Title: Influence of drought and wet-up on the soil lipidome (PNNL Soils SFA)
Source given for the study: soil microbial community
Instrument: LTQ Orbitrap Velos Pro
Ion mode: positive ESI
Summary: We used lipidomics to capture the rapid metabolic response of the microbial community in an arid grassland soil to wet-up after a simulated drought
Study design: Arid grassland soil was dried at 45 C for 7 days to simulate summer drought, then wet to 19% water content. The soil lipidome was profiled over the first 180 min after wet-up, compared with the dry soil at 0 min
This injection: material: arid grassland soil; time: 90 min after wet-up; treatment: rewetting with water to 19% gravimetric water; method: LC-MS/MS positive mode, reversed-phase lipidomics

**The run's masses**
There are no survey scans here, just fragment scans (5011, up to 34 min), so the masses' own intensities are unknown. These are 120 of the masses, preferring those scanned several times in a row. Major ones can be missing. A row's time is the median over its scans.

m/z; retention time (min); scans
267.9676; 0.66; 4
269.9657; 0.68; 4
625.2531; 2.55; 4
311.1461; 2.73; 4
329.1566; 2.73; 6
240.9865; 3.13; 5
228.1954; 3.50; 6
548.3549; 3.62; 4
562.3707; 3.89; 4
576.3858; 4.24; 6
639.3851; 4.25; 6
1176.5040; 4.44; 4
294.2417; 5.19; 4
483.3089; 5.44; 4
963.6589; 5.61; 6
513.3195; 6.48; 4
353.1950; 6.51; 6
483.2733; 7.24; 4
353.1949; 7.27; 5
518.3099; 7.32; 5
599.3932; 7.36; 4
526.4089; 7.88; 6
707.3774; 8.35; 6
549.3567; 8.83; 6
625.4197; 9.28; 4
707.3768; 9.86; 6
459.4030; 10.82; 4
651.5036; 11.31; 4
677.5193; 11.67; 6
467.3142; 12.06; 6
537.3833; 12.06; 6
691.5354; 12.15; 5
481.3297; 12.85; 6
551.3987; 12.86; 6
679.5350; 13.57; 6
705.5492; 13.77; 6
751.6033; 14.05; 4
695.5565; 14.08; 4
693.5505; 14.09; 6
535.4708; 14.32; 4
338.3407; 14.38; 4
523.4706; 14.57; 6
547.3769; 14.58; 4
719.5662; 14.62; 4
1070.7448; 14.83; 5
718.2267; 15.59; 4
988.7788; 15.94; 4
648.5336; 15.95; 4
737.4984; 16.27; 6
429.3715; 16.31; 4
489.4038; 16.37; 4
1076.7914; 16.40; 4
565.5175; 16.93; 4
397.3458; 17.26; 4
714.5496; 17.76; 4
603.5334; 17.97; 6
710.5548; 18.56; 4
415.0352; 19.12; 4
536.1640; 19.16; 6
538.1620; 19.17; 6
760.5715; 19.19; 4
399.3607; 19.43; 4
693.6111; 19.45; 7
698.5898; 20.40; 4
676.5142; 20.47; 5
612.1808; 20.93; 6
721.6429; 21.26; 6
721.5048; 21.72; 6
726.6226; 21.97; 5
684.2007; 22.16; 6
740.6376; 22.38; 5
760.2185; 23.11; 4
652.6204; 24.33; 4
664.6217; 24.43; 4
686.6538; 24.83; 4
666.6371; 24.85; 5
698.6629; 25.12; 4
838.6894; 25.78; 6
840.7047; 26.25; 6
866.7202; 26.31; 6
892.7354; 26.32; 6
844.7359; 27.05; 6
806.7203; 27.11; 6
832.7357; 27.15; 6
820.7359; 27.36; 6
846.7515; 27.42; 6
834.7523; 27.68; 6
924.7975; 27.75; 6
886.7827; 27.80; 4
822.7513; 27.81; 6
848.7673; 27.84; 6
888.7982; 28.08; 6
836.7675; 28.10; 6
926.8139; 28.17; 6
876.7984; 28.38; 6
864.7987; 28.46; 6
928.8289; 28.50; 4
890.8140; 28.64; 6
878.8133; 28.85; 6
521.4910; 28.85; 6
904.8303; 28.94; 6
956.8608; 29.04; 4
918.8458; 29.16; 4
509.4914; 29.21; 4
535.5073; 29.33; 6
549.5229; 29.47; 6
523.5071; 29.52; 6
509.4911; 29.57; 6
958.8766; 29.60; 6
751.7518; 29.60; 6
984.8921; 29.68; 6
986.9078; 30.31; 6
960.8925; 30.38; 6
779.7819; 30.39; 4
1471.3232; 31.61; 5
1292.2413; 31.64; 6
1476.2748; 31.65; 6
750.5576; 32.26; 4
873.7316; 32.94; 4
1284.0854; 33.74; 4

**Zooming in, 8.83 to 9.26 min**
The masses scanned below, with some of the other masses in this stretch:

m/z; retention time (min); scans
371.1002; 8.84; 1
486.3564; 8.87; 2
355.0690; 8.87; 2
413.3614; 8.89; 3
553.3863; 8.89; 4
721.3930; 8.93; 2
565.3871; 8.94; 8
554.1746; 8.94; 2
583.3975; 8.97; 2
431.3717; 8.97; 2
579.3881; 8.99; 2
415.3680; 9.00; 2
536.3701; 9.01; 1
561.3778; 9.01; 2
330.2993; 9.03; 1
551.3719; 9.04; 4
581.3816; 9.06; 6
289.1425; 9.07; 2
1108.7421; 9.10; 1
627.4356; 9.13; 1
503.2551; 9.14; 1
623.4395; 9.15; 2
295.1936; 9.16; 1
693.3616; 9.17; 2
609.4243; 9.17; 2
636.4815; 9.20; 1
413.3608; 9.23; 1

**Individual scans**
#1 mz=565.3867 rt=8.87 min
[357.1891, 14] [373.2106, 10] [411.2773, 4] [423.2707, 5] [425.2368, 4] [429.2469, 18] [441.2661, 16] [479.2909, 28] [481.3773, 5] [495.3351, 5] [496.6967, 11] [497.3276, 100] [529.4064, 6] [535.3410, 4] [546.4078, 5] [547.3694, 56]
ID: Tentative composition C36H53O5+. A better scan would help confirm this.

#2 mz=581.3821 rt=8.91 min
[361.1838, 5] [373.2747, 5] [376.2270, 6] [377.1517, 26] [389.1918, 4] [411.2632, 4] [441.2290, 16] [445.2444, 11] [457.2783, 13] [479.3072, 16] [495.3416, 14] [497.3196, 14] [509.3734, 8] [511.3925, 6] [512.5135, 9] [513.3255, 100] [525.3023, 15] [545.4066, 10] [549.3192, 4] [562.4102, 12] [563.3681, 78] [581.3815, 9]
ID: Tentative composition C36H53O6+. A better scan would help confirm this.

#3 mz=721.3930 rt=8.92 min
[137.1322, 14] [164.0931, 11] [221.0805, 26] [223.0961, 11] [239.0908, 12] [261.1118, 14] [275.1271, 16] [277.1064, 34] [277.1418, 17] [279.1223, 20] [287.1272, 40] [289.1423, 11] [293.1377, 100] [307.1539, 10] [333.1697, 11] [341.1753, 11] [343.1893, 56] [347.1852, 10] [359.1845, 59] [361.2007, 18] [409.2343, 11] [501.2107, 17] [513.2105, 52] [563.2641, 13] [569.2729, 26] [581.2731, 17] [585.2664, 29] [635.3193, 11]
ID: Candidate ion formulas, none certain: C42H57O10+, score 0.68. The first would be C42H56O10 as [M+H]+. If C42H57O10+: fragments: 635.3193 C37H47O9+, 585.2664 C32H41O10+, 581.2731 C33H41O9+, 569.2729 C32H41O9+, 563.2641 C33H39O8+, 513.2105 C28H33O9+, 501.2107 C27H33O9+, 361.2007 C21H29O5+, 359.1845 C21H27O5+, 347.1852 C20H27O5+, 343.1893 C21H27O4+, 333.1697 C19H25O5+, 307.1539 C17H23O5+, 293.1377 C16H21O5+, 289.1423 C17H21O4+, 287.1272 C17H19O4+, 279.1223 C15H19O5+, 277.1418 C16H21O4+, 277.1064 C15H17O5+, 275.1271 C16H19O4+, 261.1118 C15H17O4+, 239.0908 C12H15O5+, 223.0961 C12H15O4+, 221.0805 C12H13O4+, 137.1322 C10H17+.

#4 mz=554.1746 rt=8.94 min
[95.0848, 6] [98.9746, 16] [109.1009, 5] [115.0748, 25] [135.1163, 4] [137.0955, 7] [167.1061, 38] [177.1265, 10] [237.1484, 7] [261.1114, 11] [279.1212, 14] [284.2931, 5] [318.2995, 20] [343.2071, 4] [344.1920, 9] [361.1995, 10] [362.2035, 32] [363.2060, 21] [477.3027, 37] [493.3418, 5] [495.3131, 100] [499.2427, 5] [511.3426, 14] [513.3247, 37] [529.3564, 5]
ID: Small ions: 137.0955 C9H13O+, 115.0748 C6H11O2+, 109.1009 C8H13+, 95.0848 C7H11+.

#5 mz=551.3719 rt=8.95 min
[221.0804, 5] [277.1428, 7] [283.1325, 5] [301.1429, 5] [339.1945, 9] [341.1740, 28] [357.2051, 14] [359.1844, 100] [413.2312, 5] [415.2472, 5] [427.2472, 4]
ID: Ion C35H51O5+, likely [M+H]+ of C35H50O5; structure open. Likely class: Prenol lipids.
Peaks:
  221.0804 = C12H13O4+
  277.1428 = C16H21O4+
  283.1325 = C18H19O3+
  301.1429 = C18H21O4+
  339.1945 = C22H27O3+
  341.1740 = C21H25O4+
  357.2051 = C22H29O4+ loss of C13H22O
  359.1844 = C21H27O5+ loss of C14H24
  413.2312 = C25H33O5+ loss of C10H18
  415.2472 = C25H35O5+ loss of C10H16
  427.2472 = C26H35O5+ loss of C9H16

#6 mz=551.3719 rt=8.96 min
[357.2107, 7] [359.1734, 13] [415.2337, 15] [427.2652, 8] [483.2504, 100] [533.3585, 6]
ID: Tentative composition C35H51O5+. A better scan would help confirm this. Some main peaks are unassigned, so the spectrum may be mixed.

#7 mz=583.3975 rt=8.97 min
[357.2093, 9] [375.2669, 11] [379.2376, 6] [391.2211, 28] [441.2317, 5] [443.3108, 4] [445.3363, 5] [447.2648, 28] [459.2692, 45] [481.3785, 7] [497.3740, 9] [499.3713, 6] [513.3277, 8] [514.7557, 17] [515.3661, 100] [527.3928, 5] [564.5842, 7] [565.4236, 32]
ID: Ion formula C36H55O6+; adduct and structure open. A better scan would help confirm this. Some main peaks are unassigned, so the spectrum may be mixed.

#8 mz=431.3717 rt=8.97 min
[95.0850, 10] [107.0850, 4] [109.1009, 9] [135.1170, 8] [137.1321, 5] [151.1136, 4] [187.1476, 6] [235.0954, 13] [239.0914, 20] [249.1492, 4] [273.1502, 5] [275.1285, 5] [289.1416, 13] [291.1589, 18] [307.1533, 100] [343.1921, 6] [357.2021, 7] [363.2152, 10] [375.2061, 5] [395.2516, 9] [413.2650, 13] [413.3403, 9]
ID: Tentative composition C25H51O5+. Another ion of the same compound would help confirm this. Some main peaks are unassigned, so the spectrum may be mixed.

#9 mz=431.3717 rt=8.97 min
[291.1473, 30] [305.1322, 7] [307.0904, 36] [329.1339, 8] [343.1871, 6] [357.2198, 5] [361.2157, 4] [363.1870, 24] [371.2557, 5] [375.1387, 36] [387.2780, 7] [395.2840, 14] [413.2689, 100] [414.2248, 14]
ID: Tentative composition C25H51O5+. Another ion of the same compound would help confirm this. Some main peaks are unassigned, so the spectrum may be mixed.

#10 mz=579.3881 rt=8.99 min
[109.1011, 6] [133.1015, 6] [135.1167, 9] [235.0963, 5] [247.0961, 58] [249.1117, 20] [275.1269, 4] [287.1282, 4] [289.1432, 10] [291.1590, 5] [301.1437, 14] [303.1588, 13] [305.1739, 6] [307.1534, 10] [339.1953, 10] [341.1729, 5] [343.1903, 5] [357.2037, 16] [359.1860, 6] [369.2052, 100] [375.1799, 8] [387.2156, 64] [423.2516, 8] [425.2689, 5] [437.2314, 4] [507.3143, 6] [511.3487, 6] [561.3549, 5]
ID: Small ions: 135.1167 C10H15+, 109.1011 C8H13+.

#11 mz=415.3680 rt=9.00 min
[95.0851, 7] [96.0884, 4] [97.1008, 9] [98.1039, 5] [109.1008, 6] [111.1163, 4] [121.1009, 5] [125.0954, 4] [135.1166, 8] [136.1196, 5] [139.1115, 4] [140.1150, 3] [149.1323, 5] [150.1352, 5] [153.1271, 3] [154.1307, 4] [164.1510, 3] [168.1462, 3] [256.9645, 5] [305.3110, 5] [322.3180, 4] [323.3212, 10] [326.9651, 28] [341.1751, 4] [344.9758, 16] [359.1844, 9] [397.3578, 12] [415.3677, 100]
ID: Tentative composition C25H49O4+. What was isolated is the M+2 isotope of that ion.

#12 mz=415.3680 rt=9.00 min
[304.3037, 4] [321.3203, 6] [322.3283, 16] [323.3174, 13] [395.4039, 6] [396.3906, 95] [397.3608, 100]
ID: Tentative composition C25H49O4+. What was isolated is the M+2 isotope of that ion.

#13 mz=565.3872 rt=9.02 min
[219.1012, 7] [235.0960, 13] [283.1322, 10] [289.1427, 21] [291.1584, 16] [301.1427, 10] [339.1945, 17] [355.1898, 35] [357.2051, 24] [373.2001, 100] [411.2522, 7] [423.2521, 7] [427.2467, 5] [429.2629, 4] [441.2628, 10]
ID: Tentative composition C36H53O5+. Likely class: Prenol lipids.
Peaks:
  219.1012 = C13H15O3+
  235.0960 = C13H15O4+
  283.1322 = C18H19O3+
  289.1427 = C17H21O4+
  291.1584 = C17H23O4+
  301.1427 = C18H21O4+
  339.1945 = C22H27O3+
  355.1898 = C22H27O4+
  357.2051 = C22H29O4+
  373.2001 = C22H29O5+ loss of C14H24
  411.2522 = C26H35O4+ loss of C10H18O
  423.2521 = C27H35O4+ loss of C9H18O
  427.2467 = C26H35O5+ loss of C10H18
  429.2629 = C26H37O5+ loss of C10H16
  441.2628 = C27H37O5+ loss of C9H16

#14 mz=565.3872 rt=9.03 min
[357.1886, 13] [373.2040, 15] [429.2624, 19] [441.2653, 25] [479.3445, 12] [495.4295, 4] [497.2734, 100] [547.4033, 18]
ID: Tentative composition C36H53O5+. A better scan would help confirm this. Some main peaks are unassigned, so the spectrum may be mixed.

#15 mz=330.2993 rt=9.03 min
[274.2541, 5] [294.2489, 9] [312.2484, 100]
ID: Tentative composition C19H40NO3+. Some main peaks are unassigned, so the spectrum may be mixed.

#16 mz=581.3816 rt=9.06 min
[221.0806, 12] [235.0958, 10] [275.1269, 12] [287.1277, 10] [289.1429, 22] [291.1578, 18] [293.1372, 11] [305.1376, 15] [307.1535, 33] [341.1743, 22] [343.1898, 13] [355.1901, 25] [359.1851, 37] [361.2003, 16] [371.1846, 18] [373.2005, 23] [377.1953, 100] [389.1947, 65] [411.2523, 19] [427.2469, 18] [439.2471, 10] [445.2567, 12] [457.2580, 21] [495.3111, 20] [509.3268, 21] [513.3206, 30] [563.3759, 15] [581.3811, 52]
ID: Tentative composition C36H53O6+.
Peaks:
  221.0806 = C12H13O4+
  235.0958 = C13H15O4+
  275.1269 = C16H19O4+
  287.1277 = C17H19O4+
  289.1429 = C17H21O4+
  291.1578 = C17H23O4+
  293.1372 = C16H21O5+
  305.1376 = C17H21O5+
  307.1535 = C17H23O5+
  341.1743 = C21H25O4+
  343.1898 = C21H27O4+
  355.1901 = C22H27O4+
  359.1851 = C21H27O5+
  361.2003 = C21H29O5+
  371.1846 = C22H27O5+
  373.2005 = C22H29O5+
  377.1953 = C21H29O6+
  389.1947 = C22H29O6+ loss of C14H24
  411.2523 = C26H35O4+ loss of C10H18O2
  427.2469 = C26H35O5+ loss of C10H18O
  439.2471 = C27H35O5+ loss of C9H18O
  445.2567 = C26H37O6+ loss of C10H16
  457.2580 = C27H37O6+ loss of C9H16
  495.3111 = C31H43O5+ loss of C5H10O
  509.3268 = C32H45O5+ loss of C4H8O
  513.3206 = C31H45O6+ loss of C5H8
  581.3811 = precursor

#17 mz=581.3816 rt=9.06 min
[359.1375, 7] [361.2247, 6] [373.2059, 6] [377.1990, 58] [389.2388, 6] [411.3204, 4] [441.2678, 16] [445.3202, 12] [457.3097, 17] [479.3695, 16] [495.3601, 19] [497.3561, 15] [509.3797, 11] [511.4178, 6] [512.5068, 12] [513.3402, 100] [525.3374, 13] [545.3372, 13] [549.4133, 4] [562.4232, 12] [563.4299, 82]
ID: Tentative composition C36H53O6+. A better scan would help confirm this.

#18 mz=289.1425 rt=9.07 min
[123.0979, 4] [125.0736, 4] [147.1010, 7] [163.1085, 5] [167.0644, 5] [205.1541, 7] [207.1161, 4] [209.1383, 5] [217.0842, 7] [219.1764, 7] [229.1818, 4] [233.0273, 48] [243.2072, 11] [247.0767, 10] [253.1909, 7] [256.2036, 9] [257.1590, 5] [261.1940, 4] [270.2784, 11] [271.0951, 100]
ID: Ion formula C17H21O4+; adduct and structure open. A better scan would help confirm this. Some main peaks are unassigned, so the spectrum may be mixed.

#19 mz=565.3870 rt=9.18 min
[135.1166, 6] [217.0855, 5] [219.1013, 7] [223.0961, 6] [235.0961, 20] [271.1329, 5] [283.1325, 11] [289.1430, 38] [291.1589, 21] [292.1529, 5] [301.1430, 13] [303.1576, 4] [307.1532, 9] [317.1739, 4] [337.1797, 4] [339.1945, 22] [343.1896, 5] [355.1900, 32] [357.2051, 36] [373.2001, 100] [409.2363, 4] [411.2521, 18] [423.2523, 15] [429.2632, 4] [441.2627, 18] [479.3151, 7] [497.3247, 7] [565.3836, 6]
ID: Tentative composition C36H53O5+. Likely class: Prenol lipids.
Peaks:
  135.1166 = C10H15+
  217.0855 = C13H13O3+
  219.1013 = C13H15O3+
  223.0961 = C12H15O4+
  235.0961 = C13H15O4+
  271.1329 = C17H19O3+
  283.1325 = C18H19O3+
  289.1430 = C17H21O4+
  291.1589 = C17H23O4+
  301.1430 = C18H21O4+
  303.1576 = C18H23O4+
  307.1532 = C17H23O5+
  317.1739 = C19H25O4+
  337.1797 = C22H25O3+
  339.1945 = C22H27O3+
  343.1896 = C21H27O4+
  355.1900 = C22H27O4+
  357.2051 = C22H29O4+
  373.2001 = C22H29O5+ loss of C14H24
  409.2363 = C26H33O4+ loss of C10H20O
  411.2521 = C26H35O4+ loss of C10H18O
  423.2523 = C27H35O4+ loss of C9H18O
  429.2632 = C26H37O5+ loss of C10H16
  441.2627 = C27H37O5+ loss of C9H16
  479.3151 = C31H43O4+ loss of C5H10O
  497.3247 = C31H45O5+ loss of C5H8
  565.3836 = precursor

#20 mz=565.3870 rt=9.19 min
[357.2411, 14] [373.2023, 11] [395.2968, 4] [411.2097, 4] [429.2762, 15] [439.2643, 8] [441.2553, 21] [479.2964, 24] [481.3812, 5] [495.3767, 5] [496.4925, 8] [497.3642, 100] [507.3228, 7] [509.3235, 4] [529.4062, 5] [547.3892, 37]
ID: Tentative composition C36H53O5+. A better scan would help confirm this.

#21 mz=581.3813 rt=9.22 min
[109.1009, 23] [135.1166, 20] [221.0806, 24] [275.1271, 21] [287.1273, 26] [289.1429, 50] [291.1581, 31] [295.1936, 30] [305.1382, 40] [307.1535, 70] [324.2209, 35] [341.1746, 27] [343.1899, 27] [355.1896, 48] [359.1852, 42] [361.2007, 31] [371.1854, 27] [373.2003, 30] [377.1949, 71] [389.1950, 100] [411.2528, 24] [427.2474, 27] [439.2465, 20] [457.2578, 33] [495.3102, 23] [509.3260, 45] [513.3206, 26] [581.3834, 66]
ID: Tentative composition C36H53O6+.
Peaks:
  109.1009 = C8H13+
  135.1166 = C10H15+
  221.0806 = C12H13O4+
  275.1271 = C16H19O4+
  287.1273 = C17H19O4+
  289.1429 = C17H21O4+
  291.1581 = C17H23O4+
  305.1382 = C17H21O5+
  307.1535 = C17H23O5+
  341.1746 = C21H25O4+
  343.1899 = C21H27O4+
  355.1896 = C22H27O4+
  359.1852 = C21H27O5+
  361.2007 = C21H29O5+
  371.1854 = C22H27O5+
  373.2003 = C22H29O5+
  377.1949 = C21H29O6+
  389.1950 = C22H29O6+ loss of C14H24
  411.2528 = C26H35O4+ loss of C10H18O2
  427.2474 = C26H35O5+ loss of C10H18O
  439.2465 = C27H35O5+ loss of C9H18O
  457.2578 = C27H37O6+ loss of C9H16
  495.3102 = C31H43O5+ loss of C5H10O
  509.3260 = C32H45O5+ loss of C4H8O
  513.3206 = C31H45O6+ loss of C5H8
  581.3834 = precursor

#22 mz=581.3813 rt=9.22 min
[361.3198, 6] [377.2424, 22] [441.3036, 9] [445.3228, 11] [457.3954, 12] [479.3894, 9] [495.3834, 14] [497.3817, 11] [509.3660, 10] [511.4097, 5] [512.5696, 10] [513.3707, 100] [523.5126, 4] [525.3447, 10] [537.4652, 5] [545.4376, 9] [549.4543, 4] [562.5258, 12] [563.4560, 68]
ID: Tentative composition C36H53O6+. A better scan would help confirm this.

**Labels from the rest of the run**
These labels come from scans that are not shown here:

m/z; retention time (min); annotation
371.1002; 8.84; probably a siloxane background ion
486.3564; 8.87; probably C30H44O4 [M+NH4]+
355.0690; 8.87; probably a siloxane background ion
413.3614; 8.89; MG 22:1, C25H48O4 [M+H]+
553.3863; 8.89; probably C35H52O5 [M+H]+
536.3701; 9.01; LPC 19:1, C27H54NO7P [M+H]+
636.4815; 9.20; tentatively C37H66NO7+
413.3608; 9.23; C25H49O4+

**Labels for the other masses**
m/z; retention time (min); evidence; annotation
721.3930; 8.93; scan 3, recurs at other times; unknown (perhaps background, or a peak's tail)
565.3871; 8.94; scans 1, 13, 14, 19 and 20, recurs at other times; tentatively C36H53O5+ (perhaps background, or a peak's tail)
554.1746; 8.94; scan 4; unknown
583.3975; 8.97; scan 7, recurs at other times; probably C36H55O6+ (the spectrum may be mixed) (perhaps background, or a peak's tail)
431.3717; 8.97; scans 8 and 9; tentatively C25H51O5+ (the spectrum may be mixed)
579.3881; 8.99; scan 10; unknown
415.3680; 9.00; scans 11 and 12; perhaps an isotope peak of C25H49O4+
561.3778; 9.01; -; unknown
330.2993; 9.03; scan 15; tentatively C19H40NO3+ (the spectrum may be mixed)
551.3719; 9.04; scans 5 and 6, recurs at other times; probably C35H50O5 [M+H]+ (perhaps background, or a peak's tail)
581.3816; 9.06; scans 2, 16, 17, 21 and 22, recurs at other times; tentatively C36H53O6+ (perhaps background, or a peak's tail)
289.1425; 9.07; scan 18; probably C17H21O4+ (the spectrum may be mixed)
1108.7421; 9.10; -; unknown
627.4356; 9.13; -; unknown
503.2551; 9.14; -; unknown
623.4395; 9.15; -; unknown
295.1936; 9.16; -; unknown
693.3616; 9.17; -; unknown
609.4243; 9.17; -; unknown